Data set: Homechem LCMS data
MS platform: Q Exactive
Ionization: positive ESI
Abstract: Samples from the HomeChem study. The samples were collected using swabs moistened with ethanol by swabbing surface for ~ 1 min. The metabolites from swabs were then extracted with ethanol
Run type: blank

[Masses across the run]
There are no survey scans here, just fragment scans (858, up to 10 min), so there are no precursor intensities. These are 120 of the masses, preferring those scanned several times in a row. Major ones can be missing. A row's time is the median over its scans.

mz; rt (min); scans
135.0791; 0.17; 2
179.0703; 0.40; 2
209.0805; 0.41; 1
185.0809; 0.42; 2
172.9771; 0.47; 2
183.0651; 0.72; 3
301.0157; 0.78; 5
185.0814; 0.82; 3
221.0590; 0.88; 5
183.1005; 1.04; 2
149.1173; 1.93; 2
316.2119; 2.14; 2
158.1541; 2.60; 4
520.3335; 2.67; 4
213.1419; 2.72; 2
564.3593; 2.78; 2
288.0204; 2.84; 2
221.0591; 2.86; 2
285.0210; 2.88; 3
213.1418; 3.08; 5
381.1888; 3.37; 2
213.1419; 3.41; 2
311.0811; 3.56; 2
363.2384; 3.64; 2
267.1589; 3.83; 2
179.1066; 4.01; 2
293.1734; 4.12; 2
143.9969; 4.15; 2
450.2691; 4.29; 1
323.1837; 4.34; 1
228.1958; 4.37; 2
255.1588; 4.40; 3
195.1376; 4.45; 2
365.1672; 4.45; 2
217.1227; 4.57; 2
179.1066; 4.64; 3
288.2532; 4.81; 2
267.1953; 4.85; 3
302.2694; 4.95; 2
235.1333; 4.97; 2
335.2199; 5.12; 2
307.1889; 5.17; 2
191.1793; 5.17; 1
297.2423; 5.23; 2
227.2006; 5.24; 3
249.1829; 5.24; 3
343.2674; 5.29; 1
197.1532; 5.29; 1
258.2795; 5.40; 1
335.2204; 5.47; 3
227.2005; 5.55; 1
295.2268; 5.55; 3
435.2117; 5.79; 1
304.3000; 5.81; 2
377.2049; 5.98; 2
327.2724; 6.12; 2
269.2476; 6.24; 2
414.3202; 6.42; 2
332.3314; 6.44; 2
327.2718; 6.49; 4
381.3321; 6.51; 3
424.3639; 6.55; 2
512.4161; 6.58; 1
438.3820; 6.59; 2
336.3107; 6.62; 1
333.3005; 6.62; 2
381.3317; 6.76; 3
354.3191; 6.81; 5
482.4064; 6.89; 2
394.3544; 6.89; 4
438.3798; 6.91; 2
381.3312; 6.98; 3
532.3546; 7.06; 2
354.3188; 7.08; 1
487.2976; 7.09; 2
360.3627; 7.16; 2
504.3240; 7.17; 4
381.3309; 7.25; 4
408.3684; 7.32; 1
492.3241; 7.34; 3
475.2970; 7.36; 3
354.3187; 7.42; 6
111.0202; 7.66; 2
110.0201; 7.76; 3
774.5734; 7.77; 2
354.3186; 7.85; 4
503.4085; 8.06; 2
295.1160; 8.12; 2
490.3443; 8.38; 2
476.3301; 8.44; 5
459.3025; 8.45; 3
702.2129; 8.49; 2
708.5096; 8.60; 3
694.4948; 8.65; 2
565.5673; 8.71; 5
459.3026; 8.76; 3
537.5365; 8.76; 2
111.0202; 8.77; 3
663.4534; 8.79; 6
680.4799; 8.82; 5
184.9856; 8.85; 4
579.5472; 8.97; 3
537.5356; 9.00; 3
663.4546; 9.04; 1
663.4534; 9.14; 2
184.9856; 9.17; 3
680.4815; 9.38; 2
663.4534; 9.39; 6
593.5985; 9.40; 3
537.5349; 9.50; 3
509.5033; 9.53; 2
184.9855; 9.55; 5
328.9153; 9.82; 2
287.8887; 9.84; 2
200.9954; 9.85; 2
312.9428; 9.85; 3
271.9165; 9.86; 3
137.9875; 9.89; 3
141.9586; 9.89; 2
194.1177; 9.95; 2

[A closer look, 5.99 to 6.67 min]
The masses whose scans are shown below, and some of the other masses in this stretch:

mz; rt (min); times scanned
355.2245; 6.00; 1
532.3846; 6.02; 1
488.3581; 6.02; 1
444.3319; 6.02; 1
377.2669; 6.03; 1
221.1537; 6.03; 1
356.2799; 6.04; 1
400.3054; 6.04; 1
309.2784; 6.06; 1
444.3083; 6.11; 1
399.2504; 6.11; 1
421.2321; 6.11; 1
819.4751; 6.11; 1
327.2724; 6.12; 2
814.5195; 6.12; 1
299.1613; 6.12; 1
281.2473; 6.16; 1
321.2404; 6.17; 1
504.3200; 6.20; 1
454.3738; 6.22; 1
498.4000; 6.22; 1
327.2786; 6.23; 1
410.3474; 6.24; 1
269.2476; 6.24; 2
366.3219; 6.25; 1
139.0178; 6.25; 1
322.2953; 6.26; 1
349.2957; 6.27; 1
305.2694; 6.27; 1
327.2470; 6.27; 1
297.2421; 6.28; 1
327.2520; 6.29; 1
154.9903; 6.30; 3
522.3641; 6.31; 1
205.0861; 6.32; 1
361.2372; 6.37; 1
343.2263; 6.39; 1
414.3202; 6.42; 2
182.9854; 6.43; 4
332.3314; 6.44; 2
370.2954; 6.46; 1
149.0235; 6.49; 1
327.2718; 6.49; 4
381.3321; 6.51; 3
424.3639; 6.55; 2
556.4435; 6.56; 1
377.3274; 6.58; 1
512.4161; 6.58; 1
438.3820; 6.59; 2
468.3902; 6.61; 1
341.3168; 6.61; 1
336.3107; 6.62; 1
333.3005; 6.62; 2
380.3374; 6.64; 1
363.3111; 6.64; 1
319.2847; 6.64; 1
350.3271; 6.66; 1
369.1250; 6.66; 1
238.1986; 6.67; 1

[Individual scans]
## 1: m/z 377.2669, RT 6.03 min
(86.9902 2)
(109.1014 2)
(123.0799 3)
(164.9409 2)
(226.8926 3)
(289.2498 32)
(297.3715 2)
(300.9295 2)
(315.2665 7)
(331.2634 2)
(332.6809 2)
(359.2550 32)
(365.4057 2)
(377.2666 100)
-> Ion C21H38NaO4+, likely [M+Na]+ of C21H38O4; structure open.
Candidates for C21H38O4 [M+Na]+, with the chance of each: Rioprostil, CCCCC(C)(O)CC=CC1C(O)CC(=O)C1CCCCCCCO 0.12; CCCCC(CC)CC(C)=CC1(CC)CC(CC)C(CC(=O)O)OO1 0.06; something else 0.82
Peak assignments: 109.1014 C8H13+; 123.0799 C8H11O+; 289.2498 C18H34NaO+ loss of C3H4O3; 315.2665 C20H36NaO+ loss of CH2O3; 359.2550 C21H36NaO3+ loss of H2O; 377.2666 C21H38NaO4+ precursor

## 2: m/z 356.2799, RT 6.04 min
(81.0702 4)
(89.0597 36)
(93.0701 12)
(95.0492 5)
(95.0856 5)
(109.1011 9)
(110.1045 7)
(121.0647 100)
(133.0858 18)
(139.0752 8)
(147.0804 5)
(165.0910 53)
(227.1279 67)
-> Composition C20H38NO4+; not identified further.
Peak assignments: 93.0701 C7H9+; 95.0492 C6H7O+; 95.0856 C7H11+; 109.1011 C8H13+; 121.0647 C8H9O+; 139.0752 C8H11O2+; 147.0804 C10H11O+; 165.0910 C10H13O2+; 227.1279 C12H19O4+

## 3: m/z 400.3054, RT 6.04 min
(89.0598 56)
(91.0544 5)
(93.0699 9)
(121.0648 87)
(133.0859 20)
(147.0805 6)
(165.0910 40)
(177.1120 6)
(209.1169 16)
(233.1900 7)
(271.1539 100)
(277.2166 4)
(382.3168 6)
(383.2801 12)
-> Composition C22H42NO5+; not identified further. Likely class: Benzene and substituted derivatives.
Peak assignments: 91.0544 C7H7+; 93.0699 C7H9+; 121.0648 C8H9O+; 147.0805 C10H11O+; 165.0910 C10H13O2+; 209.1169 C12H17O3+; 271.1539 C14H23O5+; 383.2801 C22H39O5+ loss of NH3

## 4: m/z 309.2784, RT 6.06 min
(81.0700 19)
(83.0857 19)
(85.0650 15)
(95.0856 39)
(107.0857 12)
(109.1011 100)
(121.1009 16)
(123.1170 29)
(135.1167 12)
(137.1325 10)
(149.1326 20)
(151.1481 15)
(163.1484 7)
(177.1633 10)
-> Ion C20H37O2+, likely [M+H]+ of C20H36O2; structure open.
Peak assignments: 81.0700 C6H9+; 83.0857 C6H11+; 85.0650 C5H9O+; 95.0856 C7H11+; 107.0857 C8H11+; 109.1011 C8H13+; 121.1009 C9H13+; 123.1170 C9H15+; 135.1167 C10H15+; 137.1325 C10H17+; 149.1326 C11H17+; 151.1481 C11H19+; 163.1484 C12H19+; 177.1633 C13H21+

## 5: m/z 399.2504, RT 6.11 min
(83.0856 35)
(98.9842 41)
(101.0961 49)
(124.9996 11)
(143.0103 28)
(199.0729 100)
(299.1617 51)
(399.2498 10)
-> C18H39O7P, seen as [M+H]+. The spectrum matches Tri(butoxyethyl)phosphate, CCCCOCCOP(=O)(OCCOCCCC)OCCOCCCC (MSI level 2).
Peak assignments: 83.0856 C6H11+; 98.9842 H4O4P+; 101.0961 C6H13O+; 124.9996 C2H6O4P+; 143.0103 C2H8O5P+; 199.0729 C6H16O5P+; 299.1617 C12H28O6P+; 399.2498 C18H40O7P+ precursor

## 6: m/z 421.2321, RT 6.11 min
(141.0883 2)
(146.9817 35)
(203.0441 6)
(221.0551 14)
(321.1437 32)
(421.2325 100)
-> Appears at about the same time as scan 5, and the two masses fit one molecule, C18H39O7P, as [M+H]+ there and [M+Na]+ here. The ion is then C18H39NaO7P+.
Peak assignments: 141.0883 C6H14NaO2+; 146.9817 C2H5NaO4P+; 203.0441 C6H13NaO4P+; 221.0551 C6H15NaO5P+; 321.1437 C12H27NaO6P+; 421.2325 C18H39NaO7P+ precursor

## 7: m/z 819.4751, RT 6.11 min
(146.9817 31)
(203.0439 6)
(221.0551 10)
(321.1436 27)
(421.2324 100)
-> Comes out with scan 5, and together they fit one molecule, C18H39O7P, as [M+H]+ there and [2M+Na]+ here. That would make the ion C36H78NaO14P2+.
Peak assignments: 221.0551 C6H15NaO5P+; 321.1436 C12H27NaO6P+; 421.2324 C18H39NaO7P+

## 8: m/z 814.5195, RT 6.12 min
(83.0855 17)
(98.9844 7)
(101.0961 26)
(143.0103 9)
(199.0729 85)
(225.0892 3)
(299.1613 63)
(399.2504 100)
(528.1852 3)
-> Comes out with scan 5, and together they fit one molecule, C18H39O7P, as [M+H]+ there and [2M+NH4]+ here. [2M+NH4]+ of C18H39O7P, probably Tri(butoxyethyl)phosphate, CCCCOCCOP(=O)(OCCOCCCC)OCCOCCCC. This ion alone may not settle the call.
Peak assignments: 83.0855 C6H11+; 98.9844 H4O4P+; 101.0961 C6H13O+; 143.0103 C2H8O5P+; 199.0729 C6H16O5P+; 299.1613 C12H28O6P+; 399.2504 C18H40O7P+

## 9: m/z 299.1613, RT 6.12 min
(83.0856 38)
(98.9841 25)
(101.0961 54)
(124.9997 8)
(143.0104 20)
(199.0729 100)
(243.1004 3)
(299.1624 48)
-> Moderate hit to Bis(2-butoxyethyl) hydrogen phosphate, CCCCOCCOP(=O)(O)OCCOCCCC; C12H27O6P as [M+H]+. The formula is firmer than the structure.
Peak assignments: 83.0856 C6H11+; 98.9841 H4O4P+; 101.0961 C6H13O+; 143.0104 C2H8O5P+; 199.0729 C6H16O5P+; 243.1004 C8H20O6P+ loss of C4H8; 299.1624 C12H28O6P+ precursor

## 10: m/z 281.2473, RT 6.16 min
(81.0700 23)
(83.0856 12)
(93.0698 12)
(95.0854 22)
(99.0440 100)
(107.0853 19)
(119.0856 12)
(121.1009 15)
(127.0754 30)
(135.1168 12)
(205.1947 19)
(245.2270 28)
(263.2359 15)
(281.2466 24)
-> Composition C18H33O2+; not identified further.
Peak assignments: 81.0700 C6H9+; 83.0856 C6H11+; 93.0698 C7H9+; 95.0854 C7H11+; 99.0440 C5H7O2+; 107.0853 C8H11+; 119.0856 C9H11+; 121.1009 C9H13+; 127.0754 C7H11O2+; 135.1168 C10H15+; 205.1947 C15H25+ loss of C3H8O2; 245.2270 C18H29+ loss of 2 H2O; 263.2359 C18H31O+ loss of H2O; 281.2466 C18H33O2+ precursor

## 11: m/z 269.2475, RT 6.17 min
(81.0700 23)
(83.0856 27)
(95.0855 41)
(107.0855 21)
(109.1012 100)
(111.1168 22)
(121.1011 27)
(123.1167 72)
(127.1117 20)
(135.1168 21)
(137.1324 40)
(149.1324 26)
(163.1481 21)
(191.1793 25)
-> Ion C17H33O2+, likely [M+H]+ of C17H32O2; structure open.
Peak assignments: 81.0700 C6H9+; 83.0856 C6H11+; 95.0855 C7H11+; 107.0855 C8H11+; 109.1012 C8H13+; 111.1168 C8H15+; 121.1011 C9H13+; 123.1167 C9H15+; 127.1117 C8H15O+; 135.1168 C10H15+; 137.1324 C10H17+; 191.1793 C14H23+

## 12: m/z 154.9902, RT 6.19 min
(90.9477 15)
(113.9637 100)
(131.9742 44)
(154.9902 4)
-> Likely inorganic or metal-containing ion.

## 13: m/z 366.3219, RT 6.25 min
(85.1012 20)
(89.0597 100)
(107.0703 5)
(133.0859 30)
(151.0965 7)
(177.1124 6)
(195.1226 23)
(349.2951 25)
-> Ion C19H44NO5+, likely [M+NH4]+ of C19H40O5; structure open.
Candidates for C19H40O5 [M+NH4]+, with the chance of each: 2-[2-[2-(2-undecoxyethoxy)ethoxy]ethoxy]ethanol, CCCCCCCCCCCOCCOCCOCCOCCO 0.49; something else 0.51
Peak assignments: 85.1012 C6H13+; 107.0703 C4H11O3+; 151.0965 C6H15O4+; 195.1226 C8H19O5+; 349.2951 C19H41O5+ loss of NH3

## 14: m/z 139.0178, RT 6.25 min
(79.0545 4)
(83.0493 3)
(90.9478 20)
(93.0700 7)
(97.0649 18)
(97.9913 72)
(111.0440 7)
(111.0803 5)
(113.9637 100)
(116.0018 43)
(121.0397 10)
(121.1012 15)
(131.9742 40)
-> Likely inorganic or metal-containing ion. This scan alone may not settle the call.

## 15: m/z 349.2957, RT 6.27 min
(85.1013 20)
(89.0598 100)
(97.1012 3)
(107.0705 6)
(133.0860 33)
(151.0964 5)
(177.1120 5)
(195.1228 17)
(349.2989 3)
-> Elutes with scan 13, and the two masses fit one molecule, C19H40O5, as [M+NH4]+ there and [M+H]+ here. So this ion is probably C19H41O5+.
Candidates for C19H40O5 [M+H]+, with the chance of each: 2-[2-[2-(2-undecoxyethoxy)ethoxy]ethoxy]ethanol, CCCCCCCCCCCOCCOCCOCCOCCO 0.43; 2-[2-[2-[2-(3-methyldecoxy)ethoxy]ethoxy]ethoxy]ethanol, CCCCCCCC(C)CCOCCOCCOCCOCCO 0.06; 2-[2-[2-[2-(2-methyldecoxy)ethoxy]ethoxy]ethoxy]ethanol, CCCCCCCCC(C)COCCOCCOCCOCCO 0.05; 2-[2-[2-[2-(9-methyldecoxy)ethoxy]ethoxy]ethoxy]ethanol, CC(C)CCCCCCCCOCCOCCOCCOCCO 0.04; 2-[2-[2-[2-(4-methyldecoxy)ethoxy]ethoxy]ethoxy]ethanol, CCCCCCC(C)CCCOCCOCCOCCOCCO 0.03; something else 0.39
Peak assignments: 85.1013 C6H13+; 107.0705 C4H11O3+; 151.0964 C6H15O4+; 195.1228 C8H19O5+; 349.2989 C19H41O5+ precursor

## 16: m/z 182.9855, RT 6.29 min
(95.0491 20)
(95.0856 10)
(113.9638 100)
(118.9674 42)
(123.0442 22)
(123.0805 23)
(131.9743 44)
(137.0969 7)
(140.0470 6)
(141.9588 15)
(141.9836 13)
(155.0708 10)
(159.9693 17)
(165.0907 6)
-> Likely inorganic or metal-containing ion.

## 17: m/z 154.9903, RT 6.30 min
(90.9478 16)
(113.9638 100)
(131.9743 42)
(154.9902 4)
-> Likely inorganic or metal-containing ion.

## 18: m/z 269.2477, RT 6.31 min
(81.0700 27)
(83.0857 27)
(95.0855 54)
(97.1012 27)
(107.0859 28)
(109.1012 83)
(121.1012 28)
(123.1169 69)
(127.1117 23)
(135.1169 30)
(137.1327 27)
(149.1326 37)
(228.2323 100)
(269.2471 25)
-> Composition C17H33O2+; not identified further.
Peak assignments: 81.0700 C6H9+; 83.0857 C6H11+; 95.0855 C7H11+; 97.1012 C7H13+; 107.0859 C8H11+; 109.1012 C8H13+; 121.1012 C9H13+; 123.1169 C9H15+; 127.1117 C8H15O+; 135.1169 C10H15+; 137.1327 C10H17+; 269.2471 C17H33O2+ precursor

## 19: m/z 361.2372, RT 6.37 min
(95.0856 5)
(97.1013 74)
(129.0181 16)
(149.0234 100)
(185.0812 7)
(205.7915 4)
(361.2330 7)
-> Ion C22H33O4+, likely [M+H]+ of C22H32O4; structure open. Likely class: Benzene and substituted derivatives.
Peak assignments: 95.0856 C7H11+; 97.1013 C7H13+; 129.0181 C5H5O4+; 149.0234 C8H5O3+; 185.0812 C9H13O4+

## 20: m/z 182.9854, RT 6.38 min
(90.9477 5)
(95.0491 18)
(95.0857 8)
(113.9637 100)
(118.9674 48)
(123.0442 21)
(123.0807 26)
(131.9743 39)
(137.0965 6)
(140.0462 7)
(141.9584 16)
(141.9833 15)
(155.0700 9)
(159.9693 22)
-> Likely inorganic or metal-containing ion.

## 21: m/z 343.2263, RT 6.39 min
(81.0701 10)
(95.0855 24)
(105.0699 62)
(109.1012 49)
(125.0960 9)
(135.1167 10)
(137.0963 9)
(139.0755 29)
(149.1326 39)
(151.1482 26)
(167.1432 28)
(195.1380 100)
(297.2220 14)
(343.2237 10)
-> Composition C22H31O3+; not identified further.
Peak assignments: 81.0701 C6H9+; 95.0855 C7H11+; 105.0699 C8H9+; 109.1012 C8H13+; 125.0960 C8H13O+; 135.1167 C10H15+; 137.0963 C9H13O+; 139.0755 C8H11O2+; 149.1326 C11H17+; 151.1482 C11H19+; 167.1432 C11H19O+; 195.1380 C12H19O2+; 297.2220 C21H29O+ loss of CH2O2; 343.2237 C22H31O3+ precursor

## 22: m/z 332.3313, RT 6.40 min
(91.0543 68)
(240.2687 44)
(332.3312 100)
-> Benzyl-dimethyl-tetradecylammonium, CCCCCCCCCCCCCC[N+](C)(C)Cc1ccccc1 or a close isomer (C23H42N, [M]+).
Peak assignments: 91.0543 C7H7+; 240.2687 C16H34N+ loss of C7H8; 332.3312 C23H42N+ precursor

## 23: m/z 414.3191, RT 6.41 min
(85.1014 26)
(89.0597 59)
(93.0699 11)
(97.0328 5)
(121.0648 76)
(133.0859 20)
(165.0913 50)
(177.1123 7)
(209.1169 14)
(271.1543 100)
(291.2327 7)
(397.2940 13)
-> Ion C23H44NO5+, likely [M+NH4]+ of C23H40O5; structure open.
Peak assignments: 85.1014 C6H13+; 93.0699 C7H9+; 121.0648 C8H9O+; 165.0913 C10H13O2+; 209.1169 C12H17O3+; 271.1543 C14H23O5+; 397.2940 C23H41O5+ loss of NH3

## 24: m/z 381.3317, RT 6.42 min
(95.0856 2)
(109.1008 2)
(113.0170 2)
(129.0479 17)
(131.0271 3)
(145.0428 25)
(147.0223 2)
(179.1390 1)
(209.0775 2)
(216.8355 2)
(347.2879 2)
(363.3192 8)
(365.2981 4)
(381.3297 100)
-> Small ions: 109.1008 C8H13+, 95.0856 C7H11+.

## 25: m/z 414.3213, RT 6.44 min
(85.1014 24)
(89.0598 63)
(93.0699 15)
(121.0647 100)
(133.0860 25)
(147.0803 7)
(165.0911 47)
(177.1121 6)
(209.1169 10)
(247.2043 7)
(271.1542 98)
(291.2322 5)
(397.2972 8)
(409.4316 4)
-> Composition C23H44NO5+; not identified further.
Peak assignments: 85.1014 C6H13+; 93.0699 C7H9+; 121.0647 C8H9O+; 147.0803 C10H11O+; 165.0911 C10H13O2+; 209.1169 C12H17O3+; 271.1542 C14H23O5+

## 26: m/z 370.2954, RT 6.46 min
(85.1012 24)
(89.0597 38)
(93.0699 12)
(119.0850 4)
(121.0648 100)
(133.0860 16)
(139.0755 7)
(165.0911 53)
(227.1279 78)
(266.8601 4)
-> Ion C21H40NO4+, likely [M+NH4]+ of C21H36O4; structure open.
Candidates for C21H36O4 [M+NH4]+, with the chance of each: CCCCCCC(C)(C)c1ccc(OCCOCCOCCO)cc1 0.29; something else 0.71
Peak assignments: 85.1012 C6H13+; 93.0699 C7H9+; 119.0850 C9H11+; 121.0648 C8H9O+; 139.0755 C8H11O2+; 165.0911 C10H13O2+; 227.1279 C12H19O4+

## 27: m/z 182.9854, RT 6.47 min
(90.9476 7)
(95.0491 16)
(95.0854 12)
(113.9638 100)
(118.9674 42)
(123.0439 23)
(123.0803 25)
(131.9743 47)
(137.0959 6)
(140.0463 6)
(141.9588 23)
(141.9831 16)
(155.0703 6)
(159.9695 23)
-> Likely inorganic or metal-containing ion.

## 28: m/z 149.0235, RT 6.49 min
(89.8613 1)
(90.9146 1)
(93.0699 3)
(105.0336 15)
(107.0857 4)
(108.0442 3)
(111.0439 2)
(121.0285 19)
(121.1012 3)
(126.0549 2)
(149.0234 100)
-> Composition C8H5O3+; not identified further.
Peak assignments: 105.0336 C7H5O+ loss of CO2; 121.0285 C7H5O2+ loss of CO; 149.0234 C8H5O3+ precursor

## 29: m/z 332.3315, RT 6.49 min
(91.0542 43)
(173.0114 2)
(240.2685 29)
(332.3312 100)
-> Tentatively Benzyl-dimethyl-tetradecylammonium, CCCCCCCCCCCCCC[N+](C)(C)Cc1ccccc1 or a related isomer (C23H42N, [M]+). Likely class: Benzene and substituted derivatives.
Peak assignments: 91.0542 C7H7+; 240.2685 C16H34N+ loss of C7H8; 332.3312 C23H42N+ precursor

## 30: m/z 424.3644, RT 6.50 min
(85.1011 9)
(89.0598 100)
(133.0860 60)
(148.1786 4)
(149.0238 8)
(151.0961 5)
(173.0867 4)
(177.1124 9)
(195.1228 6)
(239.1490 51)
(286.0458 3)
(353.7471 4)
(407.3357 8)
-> Likely Laureth-5, CCCCCCCCCCCCOCCOCCOCCOCCOCCO or a close isomer (C22H46O6, [M+NH4]+).
Peak assignments: 85.1011 C6H13+; 151.0961 C6H15O4+; 195.1228 C8H19O5+; 239.1490 C10H23O6+; 407.3357 C22H47O6+ loss of NH3

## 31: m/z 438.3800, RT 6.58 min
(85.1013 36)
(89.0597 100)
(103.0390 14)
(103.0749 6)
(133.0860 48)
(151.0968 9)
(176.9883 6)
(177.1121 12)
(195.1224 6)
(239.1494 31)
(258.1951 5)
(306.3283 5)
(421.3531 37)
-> Ion C23H52NO6+, likely [M+NH4]+ of C23H48O6; structure open. Likely class: Organooxygen compounds.
Peak assignments: 85.1013 C6H13+; 103.0390 C4H7O3+; 103.0749 C5H11O2+; 151.0968 C6H15O4+; 195.1224 C8H19O5+; 239.1494 C10H23O6+; 421.3531 C23H49O6+ loss of NH3

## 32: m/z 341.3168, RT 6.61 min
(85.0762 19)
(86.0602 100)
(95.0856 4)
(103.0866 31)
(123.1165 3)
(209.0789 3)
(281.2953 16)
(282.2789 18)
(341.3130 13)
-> Ion C20H41N2O2+, likely [M+H]+ of C20H40N2O2; structure open.
Candidates for C20H40N2O2 [M+H]+, with the chance of each: CCCCCCCCCCCCCCCC(=O)NCCNC(C)=O (in silico) 0.20; something else 0.80
Peak assignments: 85.0762 C4H9N2+; 86.0602 C4H8NO+; 95.0856 C7H11+; 103.0866 C4H11N2O+; 281.2953 C18H37N2+ loss of C2H4O2; 282.2789 C18H36NO+ loss of C2H5NO; 341.3130 C20H41N2O2+ precursor

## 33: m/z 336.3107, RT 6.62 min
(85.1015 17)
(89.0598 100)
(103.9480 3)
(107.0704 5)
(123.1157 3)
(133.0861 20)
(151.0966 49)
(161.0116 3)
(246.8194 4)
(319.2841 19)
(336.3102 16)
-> Likely Triethylene Glycol Monododecyl Ether, CCCCCCCCCCCCOCCOCCOCCO or a close isomer (C18H38O4, [M+NH4]+).
Peak assignments: 85.1015 C6H13+; 107.0704 C4H11O3+; 151.0966 C6H15O4+; 319.2841 C18H39O4+ loss of NH3; 336.3102 C18H42NO4+ precursor

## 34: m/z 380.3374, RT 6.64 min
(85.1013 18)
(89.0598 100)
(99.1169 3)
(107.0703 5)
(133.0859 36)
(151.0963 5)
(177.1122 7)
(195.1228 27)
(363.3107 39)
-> Likely 3,6,9,12-Tetraoxatetracosan-1-ol, CCCCCCCCCCCCOCCOCCOCCOCCO or a close isomer (C20H42O5, [M+NH4]+). Likely class: Organooxygen compounds.
Peak assignments: 85.1013 C6H13+; 107.0703 C4H11O3+; 151.0963 C6H15O4+; 195.1228 C8H19O5+; 363.3107 C20H43O5+ loss of NH3

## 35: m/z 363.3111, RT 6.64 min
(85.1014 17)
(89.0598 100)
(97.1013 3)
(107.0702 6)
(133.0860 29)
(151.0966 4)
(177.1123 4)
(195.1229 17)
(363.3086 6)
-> Comes out with scan 34, and the two masses fit one molecule, C20H42O5, as [M+NH4]+ there and [M+H]+ here. So this ion is probably C20H43O5+.
Peak assignments: 85.1014 C6H13+; 107.0702 C4H11O3+; 151.0966 C6H15O4+; 195.1229 C8H19O5+; 363.3086 C20H43O5+ precursor

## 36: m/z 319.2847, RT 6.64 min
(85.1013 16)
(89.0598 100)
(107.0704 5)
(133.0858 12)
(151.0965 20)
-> Elutes with scan 33, and together they fit one molecule, C18H38O4, as [M+NH4]+ there and [M+H]+ here. Formula C18H38O4, ion [M+H]+. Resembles Triethylene Glycol Monododecyl Ether (C(CCCCC)CCCCCCOCCOCCOCCO) but not peak for peak; possibly an isomer. Chain isomers are possible.
Peak assignments: 85.1013 C6H13+; 107.0704 C4H11O3+; 151.0965 C6H15O4+

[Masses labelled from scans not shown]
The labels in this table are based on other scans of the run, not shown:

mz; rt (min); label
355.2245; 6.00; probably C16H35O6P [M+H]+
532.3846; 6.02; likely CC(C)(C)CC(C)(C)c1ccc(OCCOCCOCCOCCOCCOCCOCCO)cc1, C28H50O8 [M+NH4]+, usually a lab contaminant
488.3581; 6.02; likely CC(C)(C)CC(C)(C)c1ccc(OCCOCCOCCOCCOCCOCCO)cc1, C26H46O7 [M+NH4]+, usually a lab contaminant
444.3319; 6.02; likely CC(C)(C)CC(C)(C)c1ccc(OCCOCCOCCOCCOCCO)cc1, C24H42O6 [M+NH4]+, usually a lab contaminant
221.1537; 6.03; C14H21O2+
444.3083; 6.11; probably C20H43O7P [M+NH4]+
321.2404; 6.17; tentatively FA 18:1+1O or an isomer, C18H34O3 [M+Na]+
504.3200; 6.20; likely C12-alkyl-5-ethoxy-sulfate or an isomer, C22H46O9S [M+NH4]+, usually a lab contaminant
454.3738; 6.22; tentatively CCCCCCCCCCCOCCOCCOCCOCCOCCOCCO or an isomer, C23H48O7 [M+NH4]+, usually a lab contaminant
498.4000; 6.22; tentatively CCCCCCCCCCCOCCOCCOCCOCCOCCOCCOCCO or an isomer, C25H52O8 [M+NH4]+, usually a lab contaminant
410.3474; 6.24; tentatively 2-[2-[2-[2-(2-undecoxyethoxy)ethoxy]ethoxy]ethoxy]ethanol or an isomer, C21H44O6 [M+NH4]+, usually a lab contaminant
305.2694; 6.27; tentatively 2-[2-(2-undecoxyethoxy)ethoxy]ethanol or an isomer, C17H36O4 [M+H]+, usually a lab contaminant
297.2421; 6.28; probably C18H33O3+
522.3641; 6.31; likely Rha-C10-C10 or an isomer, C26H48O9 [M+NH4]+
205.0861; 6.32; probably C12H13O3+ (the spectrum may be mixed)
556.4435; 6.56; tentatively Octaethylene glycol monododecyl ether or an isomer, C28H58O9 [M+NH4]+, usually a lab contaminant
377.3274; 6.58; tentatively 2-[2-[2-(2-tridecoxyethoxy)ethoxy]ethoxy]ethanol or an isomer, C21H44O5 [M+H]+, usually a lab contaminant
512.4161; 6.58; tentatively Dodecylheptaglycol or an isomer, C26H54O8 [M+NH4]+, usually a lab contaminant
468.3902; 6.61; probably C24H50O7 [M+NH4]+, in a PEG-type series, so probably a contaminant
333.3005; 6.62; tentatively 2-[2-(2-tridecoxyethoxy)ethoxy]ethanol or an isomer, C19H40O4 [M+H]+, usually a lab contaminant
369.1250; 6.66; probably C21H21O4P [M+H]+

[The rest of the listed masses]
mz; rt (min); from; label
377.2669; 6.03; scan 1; probably C21H38O4 [M+Na]+
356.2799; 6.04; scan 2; C20H38NO4+, in a PEG-type series, so probably a contaminant
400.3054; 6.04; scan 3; C22H42NO5+, in a PEG-type series, so probably a contaminant
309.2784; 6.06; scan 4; probably C20H36O2 [M+H]+
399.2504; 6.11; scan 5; putatively Tri(butoxyethyl)phosphate, C18H39O7P [M+H]+, usually a lab contaminant
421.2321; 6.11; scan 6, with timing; probably [M+Na]+ of the molecule that gives 399.2504 (putatively Tri(butoxyethyl)phosphate), usually a lab contaminant
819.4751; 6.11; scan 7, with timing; probably [2M+Na]+ of the molecule that gives 399.2504 (putatively Tri(butoxyethyl)phosphate), usually a lab contaminant
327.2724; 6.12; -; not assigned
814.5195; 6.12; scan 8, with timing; probably [2M+NH4]+ of the molecule that gives 399.2504 (putatively Tri(butoxyethyl)phosphate), usually a lab contaminant
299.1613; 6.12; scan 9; tentatively Bis(2-butoxyethyl) hydrogen phosphate or an isomer, C12H27O6P [M+H]+, usually a lab contaminant
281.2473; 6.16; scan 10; C18H33O2+
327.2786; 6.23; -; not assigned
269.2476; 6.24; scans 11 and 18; probably C17H32O2 [M+H]+
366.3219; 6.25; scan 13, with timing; probably [M+NH4]+ of the molecule that gives 349.2957 (C19H40O5)
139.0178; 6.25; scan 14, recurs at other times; probably an inorganic or metal-containing ion (perhaps background, or a peak's tail)
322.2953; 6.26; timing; probably [M+NH4]+ of the molecule that gives 305.2694 (tentatively 2-[2-(2-undecoxyethoxy)ethoxy]ethanol or an isomer), usually a lab contaminant
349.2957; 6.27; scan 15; probably C19H40O5 [M+H]+
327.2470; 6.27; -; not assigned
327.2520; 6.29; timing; probably [M+Na]+ of the molecule that gives 305.2694 (tentatively 2-[2-(2-undecoxyethoxy)ethoxy]ethanol or an isomer), usually a lab contaminant
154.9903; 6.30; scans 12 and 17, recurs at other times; probably an inorganic or metal-containing ion (perhaps background, or a peak's tail)
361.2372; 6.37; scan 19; probably C22H32O4 [M+H]+
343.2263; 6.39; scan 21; C22H31O3+
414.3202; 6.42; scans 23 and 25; probably C23H40O5 [M+NH4]+
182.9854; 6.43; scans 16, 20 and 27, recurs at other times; probably an inorganic or metal-containing ion (perhaps background, or a peak's tail)
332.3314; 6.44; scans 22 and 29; Benzyl-dimethyl-tetradecylammonium or an isomer, C23H42N [M]+, usually a lab contaminant
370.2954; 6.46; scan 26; probably C21H36O4 [M+NH4]+
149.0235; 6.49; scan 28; C8H5O3+
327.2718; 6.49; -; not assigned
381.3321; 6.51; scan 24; not assigned
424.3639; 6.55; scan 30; likely Laureth-5 or an isomer, C22H46O6 [M+NH4]+, usually a lab contaminant
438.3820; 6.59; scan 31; probably C23H48O6 [M+NH4]+, in a PEG-type series, so probably a contaminant
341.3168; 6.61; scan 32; probably C20H40N2O2 [M+H]+
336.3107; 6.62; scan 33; likely Triethylene Glycol Monododecyl Ether or an isomer, C18H38O4 [M+NH4]+, usually a lab contaminant
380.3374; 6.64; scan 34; likely 3,6,9,12-Tetraoxatetracosan-1-ol or an isomer, C20H42O5 [M+NH4]+, usually a lab contaminant
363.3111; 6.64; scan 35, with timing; probably [M+H]+ of the molecule that gives 380.3374 (likely 3,6,9,12-Tetraoxatetracosan-1-ol or an isomer), usually a lab contaminant
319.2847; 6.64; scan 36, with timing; probably [M+H]+ of the molecule that gives 336.3107 (likely Triethylene Glycol Monododecyl Ether or an isomer), usually a lab contaminant
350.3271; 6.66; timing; probably [M+NH4]+ of the molecule that gives 333.3005 (tentatively 2-[2-(2-tridecoxyethoxy)ethoxy]ethanol or an isomer), usually a lab contaminant
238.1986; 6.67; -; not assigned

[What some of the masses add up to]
- At 6.11 min, 4 masses probably come from one molecule, putatively Tri(butoxyethyl)phosphate (C18H39O7P), usually a lab contaminant: 399.2504 [M+H]+, 421.2321 [M+Na]+, 819.4751 [2M+Na]+ and 814.5195 [2M+NH4]+.
- At 6.27 min, 2 masses probably come from one molecule, C19H40O5: 349.2957 [M+H]+ and 366.3219 [M+NH4]+.
- At 6.27 min, 3 masses probably come from one molecule, tentatively 2-[2-(2-undecoxyethoxy)ethoxy]ethanol or an isomer (C17H36O4), usually a lab contaminant: 305.2694 [M+H]+, 327.2520 [M+Na]+ and 322.2953 [M+NH4]+.
- At 6.62 min, 2 masses probably come from one molecule, likely Triethylene Glycol Monododecyl Ether or an isomer (C18H38O4), usually a lab contaminant: 336.3107 [M+NH4]+ and 319.2847 [M+H]+.
- At 6.62 min, 2 masses probably come from one molecule, tentatively 2-[2-(2-tridecoxyethoxy)ethoxy]ethanol or an isomer (C19H40O4), usually a lab contaminant: 333.3005 [M+H]+ and 350.3271 [M+NH4]+.
- At 6.64 min, 2 masses probably come from one molecule, likely 3,6,9,12-Tetraoxatetracosan-1-ol or an isomer (C20H42O5), usually a lab contaminant: 380.3374 [M+NH4]+ and 363.3111 [M+H]+.